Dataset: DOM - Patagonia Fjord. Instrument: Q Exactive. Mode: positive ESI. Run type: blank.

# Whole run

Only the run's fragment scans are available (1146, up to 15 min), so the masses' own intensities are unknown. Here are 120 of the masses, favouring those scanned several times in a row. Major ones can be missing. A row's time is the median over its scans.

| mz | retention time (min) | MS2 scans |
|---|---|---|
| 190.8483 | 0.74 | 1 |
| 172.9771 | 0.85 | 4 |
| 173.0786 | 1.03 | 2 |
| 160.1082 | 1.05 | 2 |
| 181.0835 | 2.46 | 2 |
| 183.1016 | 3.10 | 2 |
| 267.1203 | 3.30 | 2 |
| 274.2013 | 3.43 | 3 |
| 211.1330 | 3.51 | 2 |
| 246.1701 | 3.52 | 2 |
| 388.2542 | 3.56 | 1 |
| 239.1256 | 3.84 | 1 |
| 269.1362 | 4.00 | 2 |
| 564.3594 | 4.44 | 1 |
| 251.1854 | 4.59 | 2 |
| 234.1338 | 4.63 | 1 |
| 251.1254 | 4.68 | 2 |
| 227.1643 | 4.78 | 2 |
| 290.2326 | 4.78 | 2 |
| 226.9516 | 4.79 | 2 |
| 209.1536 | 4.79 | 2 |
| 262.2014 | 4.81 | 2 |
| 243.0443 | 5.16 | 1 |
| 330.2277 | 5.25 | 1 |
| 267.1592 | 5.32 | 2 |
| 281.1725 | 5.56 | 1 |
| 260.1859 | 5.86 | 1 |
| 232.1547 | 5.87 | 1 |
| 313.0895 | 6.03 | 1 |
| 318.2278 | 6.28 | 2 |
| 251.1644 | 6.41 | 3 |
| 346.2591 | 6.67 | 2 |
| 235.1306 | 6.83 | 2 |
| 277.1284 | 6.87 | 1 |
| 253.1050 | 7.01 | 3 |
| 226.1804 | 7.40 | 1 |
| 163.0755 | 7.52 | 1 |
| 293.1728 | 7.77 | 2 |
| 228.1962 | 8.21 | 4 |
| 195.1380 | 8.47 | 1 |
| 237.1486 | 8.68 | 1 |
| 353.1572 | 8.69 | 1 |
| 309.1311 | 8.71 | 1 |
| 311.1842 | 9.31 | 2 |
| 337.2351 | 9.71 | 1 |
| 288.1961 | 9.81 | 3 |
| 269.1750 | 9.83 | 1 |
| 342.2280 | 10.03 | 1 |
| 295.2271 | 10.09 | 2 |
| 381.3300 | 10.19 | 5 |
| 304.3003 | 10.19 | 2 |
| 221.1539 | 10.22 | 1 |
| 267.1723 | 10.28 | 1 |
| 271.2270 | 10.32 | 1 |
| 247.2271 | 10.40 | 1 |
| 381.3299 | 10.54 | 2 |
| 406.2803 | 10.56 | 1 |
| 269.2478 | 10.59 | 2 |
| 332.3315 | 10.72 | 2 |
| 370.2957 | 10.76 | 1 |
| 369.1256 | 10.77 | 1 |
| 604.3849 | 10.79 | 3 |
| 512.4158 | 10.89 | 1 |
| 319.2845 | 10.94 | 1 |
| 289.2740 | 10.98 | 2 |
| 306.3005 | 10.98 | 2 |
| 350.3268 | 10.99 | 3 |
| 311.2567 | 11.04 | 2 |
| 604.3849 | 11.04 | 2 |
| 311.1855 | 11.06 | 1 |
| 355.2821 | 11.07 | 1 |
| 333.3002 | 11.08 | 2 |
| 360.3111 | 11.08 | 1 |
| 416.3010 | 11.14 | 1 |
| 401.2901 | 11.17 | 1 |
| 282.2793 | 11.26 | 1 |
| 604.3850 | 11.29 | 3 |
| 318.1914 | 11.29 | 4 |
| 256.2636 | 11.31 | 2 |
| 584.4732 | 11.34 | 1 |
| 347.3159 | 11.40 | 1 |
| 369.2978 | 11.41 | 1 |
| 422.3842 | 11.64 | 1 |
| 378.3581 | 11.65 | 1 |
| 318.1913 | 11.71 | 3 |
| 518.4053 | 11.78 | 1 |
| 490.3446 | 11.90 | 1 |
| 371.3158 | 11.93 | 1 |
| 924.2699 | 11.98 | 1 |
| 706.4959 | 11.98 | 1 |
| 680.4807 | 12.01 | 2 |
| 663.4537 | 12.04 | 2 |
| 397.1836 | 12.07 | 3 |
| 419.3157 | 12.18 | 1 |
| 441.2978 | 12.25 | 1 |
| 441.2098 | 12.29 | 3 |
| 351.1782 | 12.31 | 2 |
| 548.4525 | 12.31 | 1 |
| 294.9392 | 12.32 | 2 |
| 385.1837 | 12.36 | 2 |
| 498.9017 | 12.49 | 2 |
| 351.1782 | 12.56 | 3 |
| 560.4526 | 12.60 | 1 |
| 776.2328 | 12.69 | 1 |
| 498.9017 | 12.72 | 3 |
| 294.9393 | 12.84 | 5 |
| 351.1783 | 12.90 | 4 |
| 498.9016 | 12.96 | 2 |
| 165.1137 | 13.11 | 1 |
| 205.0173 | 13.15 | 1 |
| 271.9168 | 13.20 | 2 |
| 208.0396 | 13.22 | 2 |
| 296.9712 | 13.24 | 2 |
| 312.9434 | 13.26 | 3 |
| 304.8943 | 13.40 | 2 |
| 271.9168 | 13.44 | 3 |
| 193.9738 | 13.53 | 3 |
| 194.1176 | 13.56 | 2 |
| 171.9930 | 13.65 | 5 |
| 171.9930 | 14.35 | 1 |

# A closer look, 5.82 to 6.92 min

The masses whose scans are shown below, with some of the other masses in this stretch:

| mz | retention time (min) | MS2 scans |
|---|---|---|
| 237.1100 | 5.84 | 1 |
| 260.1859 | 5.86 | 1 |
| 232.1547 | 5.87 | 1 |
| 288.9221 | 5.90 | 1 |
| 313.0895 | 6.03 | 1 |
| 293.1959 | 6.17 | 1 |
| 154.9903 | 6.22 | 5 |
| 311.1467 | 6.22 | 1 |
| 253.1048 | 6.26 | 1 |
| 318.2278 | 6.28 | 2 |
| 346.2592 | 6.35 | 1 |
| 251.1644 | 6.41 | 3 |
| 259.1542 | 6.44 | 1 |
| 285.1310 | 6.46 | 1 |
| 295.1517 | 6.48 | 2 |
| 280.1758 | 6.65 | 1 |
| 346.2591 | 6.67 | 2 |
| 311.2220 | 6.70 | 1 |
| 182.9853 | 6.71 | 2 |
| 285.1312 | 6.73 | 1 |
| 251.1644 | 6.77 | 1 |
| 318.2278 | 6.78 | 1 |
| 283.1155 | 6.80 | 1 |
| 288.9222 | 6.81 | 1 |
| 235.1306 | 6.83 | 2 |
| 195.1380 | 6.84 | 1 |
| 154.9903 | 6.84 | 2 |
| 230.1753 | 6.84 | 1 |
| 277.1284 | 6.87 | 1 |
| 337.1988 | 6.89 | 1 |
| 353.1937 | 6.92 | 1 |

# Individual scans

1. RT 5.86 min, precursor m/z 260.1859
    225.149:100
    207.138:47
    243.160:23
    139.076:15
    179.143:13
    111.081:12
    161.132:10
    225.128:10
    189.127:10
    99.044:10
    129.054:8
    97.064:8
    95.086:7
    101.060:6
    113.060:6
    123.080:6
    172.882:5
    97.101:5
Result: Ion formula C13H26NO4+; adduct and structure open. (p = 1.00).
Peaks: 225.149 = C13H21O3+; 207.138 = C13H19O2+; 189.127 = C13H17O+; 179.143 = C12H19O+; 161.132 = C12H17+; 139.076 = C8H11O2+; 129.054 = C6H9O3+; 123.080 = C8H11O+; 113.060 = C6H9O2+; 111.081 = C7H11O+; 101.060 = C5H9O2+; 99.044 = C5H7O2+; 97.101 = C7H13+; 97.064 = C6H9O+; 95.086 = C7H11+

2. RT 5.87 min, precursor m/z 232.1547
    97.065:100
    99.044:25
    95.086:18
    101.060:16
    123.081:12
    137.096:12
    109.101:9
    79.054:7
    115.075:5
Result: Ion formula C11H22NO4+; adduct and structure open. (p = 1.00).
Peaks: 137.096 = C9H13O+; 123.081 = C8H11O+; 115.075 = C6H11O2+; 109.101 = C8H13+; 101.060 = C5H9O2+; 99.044 = C5H7O2+; 97.065 = C6H9O+; 95.086 = C7H11+; 79.054 = C6H7+

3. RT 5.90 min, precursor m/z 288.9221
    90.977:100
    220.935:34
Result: Likely inorganic or metal-containing ion. (p = 0.80)

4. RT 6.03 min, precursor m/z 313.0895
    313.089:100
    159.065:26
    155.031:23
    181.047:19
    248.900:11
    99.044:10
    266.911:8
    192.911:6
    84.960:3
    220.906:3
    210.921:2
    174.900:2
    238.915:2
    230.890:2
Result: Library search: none. No formula scored well. Precursor loses C5H8O4 to 181.047.

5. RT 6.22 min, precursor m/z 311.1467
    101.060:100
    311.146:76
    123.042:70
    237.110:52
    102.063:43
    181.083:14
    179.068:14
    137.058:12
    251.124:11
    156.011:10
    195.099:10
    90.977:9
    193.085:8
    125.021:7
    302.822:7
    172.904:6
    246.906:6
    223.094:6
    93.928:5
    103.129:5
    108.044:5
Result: Ion C14H24NaO6+, likely [M+Na]+ of C14H24O6; structure open. (p = 0.77).
Peaks: 311.146 = C14H24NaO6+ precursor; 237.110 = C11H18NaO4+; 223.094 = C10H16NaO4+; 195.099 = C9H16NaO3+; 181.083 = C8H14NaO3+; 179.068 = C8H12NaO3+; 137.058 = C6H10NaO2+; 125.021 = C4H6NaO3+; 123.042 = C5H8NaO2+; 101.060 = C5H9O2+

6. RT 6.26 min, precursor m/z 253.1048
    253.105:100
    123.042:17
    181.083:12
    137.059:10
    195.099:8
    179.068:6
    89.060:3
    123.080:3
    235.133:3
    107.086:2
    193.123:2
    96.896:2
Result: Ion C11H18NaO5+, likely [M+Na]+ of C11H18O5; structure open. (p = 0.81).
Peaks: 253.105 = C11H18NaO5+ precursor; 195.099 = C9H16NaO3+; 181.083 = C8H14NaO3+; 179.068 = C8H12NaO3+; 137.059 = C8H9O2+; 123.080 = C8H11O+; 123.042 = C5H8NaO2+; 107.086 = C8H11+; 89.060 = C4H9O2+

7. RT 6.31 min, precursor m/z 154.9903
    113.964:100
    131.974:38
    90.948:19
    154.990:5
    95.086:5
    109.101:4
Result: Reads as iron adduct ion (FeC4H7N2O+). (p = 0.92)

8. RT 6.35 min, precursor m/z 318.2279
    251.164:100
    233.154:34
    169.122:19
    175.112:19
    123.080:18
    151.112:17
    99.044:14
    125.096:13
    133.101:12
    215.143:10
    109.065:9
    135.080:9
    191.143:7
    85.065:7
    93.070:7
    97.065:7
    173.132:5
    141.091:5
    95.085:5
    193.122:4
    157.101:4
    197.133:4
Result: Ion C16H32NO5+, likely [M+NH4]+ of C16H28O5; structure open. (p = 0.91).
Peaks: 251.164 = C15H23O3+; 233.154 = C15H21O2+; 215.143 = C15H19O+; 191.143 = C13H19O+; 173.132 = C13H17+; 169.122 = C10H17O2+; 157.101 = C12H13+; 151.112 = C10H15O+; 141.091 = C8H13O2+; 135.080 = C9H11O+; 133.101 = C10H13+; 125.096 = C8H13O+; 123.080 = C8H11O+; 109.065 = C7H9O+; 99.044 = C5H7O2+; 97.065 = C6H9O+; 95.085 = C7H11+; 93.070 = C7H9+; 85.065 = C5H9O+

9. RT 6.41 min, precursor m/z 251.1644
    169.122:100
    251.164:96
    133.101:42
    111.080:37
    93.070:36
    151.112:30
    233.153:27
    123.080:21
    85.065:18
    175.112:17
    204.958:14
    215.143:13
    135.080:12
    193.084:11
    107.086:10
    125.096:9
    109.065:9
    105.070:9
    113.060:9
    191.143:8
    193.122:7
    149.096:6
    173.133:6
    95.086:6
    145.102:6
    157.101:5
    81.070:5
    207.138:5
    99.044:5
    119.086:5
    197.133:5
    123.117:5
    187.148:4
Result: Ion formula C15H23O3+; adduct and structure open. (p = 1.00).
Peaks: 251.164 = C15H23O3+ precursor; 233.153 = C15H21O2+; 215.143 = C15H19O+; 207.138 = C13H19O2+; 197.133 = C15H17+; 193.122 = C12H17O2+; 191.143 = C13H19O+; 187.148 = C14H19+; 175.112 = C12H15O+; 173.133 = C13H17+; 169.122 = C10H17O2+; 157.101 = C12H13+; 151.112 = C10H15O+; 149.096 = C10H13O+; 145.102 = C11H13+; 135.080 = C9H11O+; 133.101 = C10H13+; 125.096 = C8H13O+; 123.117 = C9H15+; 123.080 = C8H11O+; 119.086 = C9H11+; 113.060 = C6H9O2+; 111.080 = C7H11O+; 109.065 = C7H9O+; 107.086 = C8H11+; 105.070 = C8H9+; 99.044 = C5H7O2+; 95.086 = C7H11+; 93.070 = C7H9+; 85.065 = C5H9O+; 81.070 = C6H9+

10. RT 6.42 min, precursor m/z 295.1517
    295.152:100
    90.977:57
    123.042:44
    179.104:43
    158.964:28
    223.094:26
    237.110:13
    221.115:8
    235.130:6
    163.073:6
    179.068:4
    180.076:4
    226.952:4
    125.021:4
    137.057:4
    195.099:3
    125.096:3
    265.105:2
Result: Ion formula probably C14H24NaO5+. This ion alone may not settle the call. (p = 0.75).
Peaks: 295.152 = C14H24NaO5+ precursor; 265.105 = C12H18NaO5+; 237.110 = C11H18NaO4+; 235.130 = C12H20NaO3+; 223.094 = C10H16NaO4+; 221.115 = C11H18NaO3+; 195.099 = C9H16NaO3+; 179.104 = C9H16NaO2+; 179.068 = C8H12NaO3+; 163.073 = C8H12NaO2+; 137.057 = C6H10NaO2+; 125.096 = C8H13O+; 125.021 = C4H6NaO3+; 123.042 = C5H8NaO2+

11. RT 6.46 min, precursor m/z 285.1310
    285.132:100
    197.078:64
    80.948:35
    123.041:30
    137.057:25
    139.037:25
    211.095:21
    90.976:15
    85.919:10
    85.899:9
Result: Ion formula probably C12H22NaO6+. (p = 0.83).
Peaks: 285.132 = C12H22NaO6+ precursor; 211.095 = C9H16NaO4+; 197.078 = C8H14NaO4+; 139.037 = C5H8NaO3+; 137.057 = C6H10NaO2+; 123.041 = C5H8NaO2+

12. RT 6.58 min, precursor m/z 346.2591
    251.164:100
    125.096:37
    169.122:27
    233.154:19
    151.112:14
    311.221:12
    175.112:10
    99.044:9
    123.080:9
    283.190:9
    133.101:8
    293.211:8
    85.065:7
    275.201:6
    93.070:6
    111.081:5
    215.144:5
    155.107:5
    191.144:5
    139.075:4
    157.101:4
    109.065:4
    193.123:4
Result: Ion C18H36NO5+, likely [M+NH4]+ of C18H32O5; structure open. (p = 0.83).
Peaks: 311.221 = C18H31O4+; 293.211 = C18H29O3+; 283.190 = C16H27O4+; 275.201 = C18H27O2+; 251.164 = C15H23O3+; 233.154 = C15H21O2+; 215.144 = C15H19O+; 175.112 = C12H15O+; 169.122 = C10H17O2+; 157.101 = C12H13+; 155.107 = C9H15O2+; 151.112 = C10H15O+; 139.075 = C8H11O2+; 133.101 = C10H13+; 125.096 = C8H13O+; 123.080 = C8H11O+; 111.081 = C7H11O+; 109.065 = C7H9O+; 99.044 = C5H7O2+; 93.070 = C7H9+; 85.065 = C5H9O+

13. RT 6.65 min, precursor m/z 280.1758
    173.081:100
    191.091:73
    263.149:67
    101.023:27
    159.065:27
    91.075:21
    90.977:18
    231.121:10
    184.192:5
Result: Ion C12H26NO6+, likely [M+NH4]+ of C12H22O6; structure open. (p = 0.98).
Chance of each structure for C12H22O6 [M+NH4]+: bis(2-methoxypropyl) butanedioate, COC(C)COC(=O)CCC(=O)OCC(C)OC 0.15; bis(3-methoxypropyl) butanedioate, COCCCOC(=O)CCC(=O)OCCCOC (in silico) 0.13; bis(2-methoxypropyl) 2-methylpropanedioate, COC(C)COC(=O)C(C)C(=O)OCC(C)OC 0.03; bis(1-methoxypropan-2-yl) butanedioate, COCC(C)OC(=O)CCC(=O)OC(C)COC (in silico) 0.03; other 0.66
Peaks: 263.149 = C12H23O6+; 191.091 = C8H15O5+; 101.023 = C4H5O3+; 91.075 = C4H11O2+

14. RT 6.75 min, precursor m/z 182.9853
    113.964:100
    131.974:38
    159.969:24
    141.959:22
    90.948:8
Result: Likely inorganic or metal-containing ion. (p = 0.80)

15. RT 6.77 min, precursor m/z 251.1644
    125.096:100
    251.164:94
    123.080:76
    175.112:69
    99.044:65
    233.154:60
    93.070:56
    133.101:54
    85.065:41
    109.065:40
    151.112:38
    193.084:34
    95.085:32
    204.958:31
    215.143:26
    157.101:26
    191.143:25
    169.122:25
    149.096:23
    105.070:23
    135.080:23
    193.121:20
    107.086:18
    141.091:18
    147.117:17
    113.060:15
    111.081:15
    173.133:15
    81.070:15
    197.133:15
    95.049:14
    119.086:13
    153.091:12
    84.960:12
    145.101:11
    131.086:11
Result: Ion formula C15H23O3+; adduct and structure open. (p = 1.00).
Peaks: 251.164 = C15H23O3+ precursor; 233.154 = C15H21O2+; 215.143 = C15H19O+; 197.133 = C15H17+; 191.143 = C13H19O+; 175.112 = C12H15O+; 173.133 = C13H17+; 169.122 = C10H17O2+; 157.101 = C12H13+; 153.091 = C9H13O2+; 151.112 = C10H15O+; 149.096 = C10H13O+; 147.117 = C11H15+; 145.101 = C11H13+; 141.091 = C8H13O2+; 135.080 = C9H11O+; 133.101 = C10H13+; 131.086 = C10H11+; 125.096 = C8H13O+; 123.080 = C8H11O+; 119.086 = C9H11+; 113.060 = C6H9O2+; 111.081 = C7H11O+; 109.065 = C7H9O+; 107.086 = C8H11+; 105.070 = C8H9+; 99.044 = C5H7O2+; 95.085 = C7H11+; 95.049 = C6H7O+; 93.070 = C7H9+; 85.065 = C5H9O+; 81.070 = C6H9+

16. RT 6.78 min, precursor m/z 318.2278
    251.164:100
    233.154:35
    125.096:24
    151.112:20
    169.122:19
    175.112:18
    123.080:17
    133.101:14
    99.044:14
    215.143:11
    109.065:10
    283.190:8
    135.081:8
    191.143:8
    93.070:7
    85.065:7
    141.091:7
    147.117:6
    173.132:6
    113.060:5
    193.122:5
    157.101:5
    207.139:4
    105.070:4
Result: Ion C16H32NO5+, likely [M+NH4]+ of C16H28O5; structure open. (p = 0.91).
Peaks: 283.190 = C16H27O4+; 251.164 = C15H23O3+; 233.154 = C15H21O2+; 215.143 = C15H19O+; 207.139 = C13H19O2+; 191.143 = C13H19O+; 173.132 = C13H17+; 169.122 = C10H17O2+; 157.101 = C12H13+; 151.112 = C10H15O+; 147.117 = C11H15+; 141.091 = C8H13O2+; 135.081 = C9H11O+; 133.101 = C10H13+; 125.096 = C8H13O+; 123.080 = C8H11O+; 113.060 = C6H9O2+; 109.065 = C7H9O+; 105.070 = C8H9+; 99.044 = C5H7O2+; 93.070 = C7H9+; 85.065 = C5H9O+

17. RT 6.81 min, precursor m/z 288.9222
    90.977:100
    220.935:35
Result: Likely inorganic or metal-containing ion. (p = 0.80)

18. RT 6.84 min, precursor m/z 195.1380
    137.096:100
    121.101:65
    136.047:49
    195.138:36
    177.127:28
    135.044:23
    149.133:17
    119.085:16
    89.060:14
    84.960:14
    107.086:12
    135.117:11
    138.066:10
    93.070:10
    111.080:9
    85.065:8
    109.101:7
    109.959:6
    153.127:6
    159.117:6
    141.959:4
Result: Ion formula C12H19O2+; adduct and structure open. (p = 1.00).
Chance of each structure for C12H18O2 [M+H]+: 3,4,4-trimethyl-5-(2-oxopropyl)cyclohex-2-en-1-one, CC(=O)CC1CC(=O)C=C(C)C1(C)C 0.11; 7,7-dimethyl-1-(2-oxopropyl)bicyclo[2.2.1]heptan-2-one, CC(=O)CC12CCC(CC1=O)C2(C)C 0.07; other 0.82
Peaks: 195.138 = C12H19O2+ precursor; 177.127 = C12H17O+; 159.117 = C12H15+; 153.127 = C10H17O+; 149.133 = C11H17+; 137.096 = C9H13O+; 135.117 = C10H15+; 121.101 = C9H13+; 119.085 = C9H11+; 111.080 = C7H11O+; 109.101 = C8H13+; 107.086 = C8H11+; 93.070 = C7H9+; 85.065 = C5H9O+

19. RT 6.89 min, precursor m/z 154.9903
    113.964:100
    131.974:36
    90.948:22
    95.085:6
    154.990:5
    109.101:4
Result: Reads as iron adduct ion (FeC4H7N2O+). (p = 0.92)

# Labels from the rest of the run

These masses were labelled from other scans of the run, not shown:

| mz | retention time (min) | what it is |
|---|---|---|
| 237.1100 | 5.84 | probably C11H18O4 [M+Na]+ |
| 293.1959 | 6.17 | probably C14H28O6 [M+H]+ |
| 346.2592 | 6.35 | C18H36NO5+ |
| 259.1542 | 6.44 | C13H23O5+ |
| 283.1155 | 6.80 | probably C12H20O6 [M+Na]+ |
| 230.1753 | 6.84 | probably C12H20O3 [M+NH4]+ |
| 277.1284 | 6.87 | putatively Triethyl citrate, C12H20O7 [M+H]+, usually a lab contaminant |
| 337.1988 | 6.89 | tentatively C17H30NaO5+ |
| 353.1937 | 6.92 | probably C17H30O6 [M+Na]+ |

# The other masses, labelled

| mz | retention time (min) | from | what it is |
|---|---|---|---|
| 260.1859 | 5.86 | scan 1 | C13H26NO4+ |
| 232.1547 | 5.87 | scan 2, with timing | probably [M+NH4]+ of the molecule that gives 237.1100 (C11H18O4) |
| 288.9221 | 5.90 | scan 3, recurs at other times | probably an inorganic or metal-containing ion (perhaps background, or a peak's tail) |
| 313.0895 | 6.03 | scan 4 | unknown |
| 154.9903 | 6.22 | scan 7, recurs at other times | probably an iron adduct ion (perhaps background, or a peak's tail) |
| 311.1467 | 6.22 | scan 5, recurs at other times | probably C14H24O6 [M+Na]+ (perhaps background, or a peak's tail) |
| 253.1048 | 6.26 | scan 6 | probably C11H18O5 [M+Na]+ |
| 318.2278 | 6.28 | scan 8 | probably C16H28O5 [M+NH4]+ |
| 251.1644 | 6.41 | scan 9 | C15H23O3+ |
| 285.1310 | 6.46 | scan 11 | tentatively C12H22NaO6+ |
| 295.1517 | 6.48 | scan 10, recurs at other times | tentatively C14H24NaO5+ (perhaps background, or a peak's tail) |
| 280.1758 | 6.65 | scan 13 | probably C12H22O6 [M+NH4]+ |
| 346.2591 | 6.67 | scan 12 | probably C18H32O5 [M+NH4]+ |
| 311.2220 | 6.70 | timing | probably [M+H-H2O]+ of the molecule that gives 346.2591 (C18H32O5) |
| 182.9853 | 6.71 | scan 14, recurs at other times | probably an inorganic or metal-containing ion (perhaps background, or a peak's tail) |
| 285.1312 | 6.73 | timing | probably [M+Na]+ of the molecule that gives 280.1758 (C12H22O6) |
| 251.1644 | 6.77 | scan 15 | C15H23O3+ |
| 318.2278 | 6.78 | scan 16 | probably C16H28O5 [M+NH4]+ |
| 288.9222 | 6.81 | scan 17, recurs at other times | probably an inorganic or metal-containing ion (perhaps background, or a peak's tail) |
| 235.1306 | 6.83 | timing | probably [M+Na]+ of the molecule that gives 230.1753 (C12H20O3) |
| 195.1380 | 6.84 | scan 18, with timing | probably [M+H-H2O]+ of the molecule that gives 230.1753 (C12H20O3) |
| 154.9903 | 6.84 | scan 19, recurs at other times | probably an iron adduct ion (perhaps background, or a peak's tail) |

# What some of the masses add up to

- At 5.84 min, 2 masses probably come from one molecule, C11H18O4: 237.1100 [M+Na]+ and 232.1547 [M+NH4]+.
- At 6.65 min, 2 masses probably come from one molecule, C12H22O6: 280.1758 [M+NH4]+ and 285.1312 [M+Na]+.
- At 6.67 min, 2 masses probably come from one molecule, C18H32O5: 346.2591 [M+NH4]+ and 311.2220 [M+H-H2O]+.
- At 6.84 min, 3 masses probably come from one molecule, C12H20O3: 230.1753 [M+NH4]+, 235.1306 [M+Na]+ and 195.1380 [M+H-H2O]+.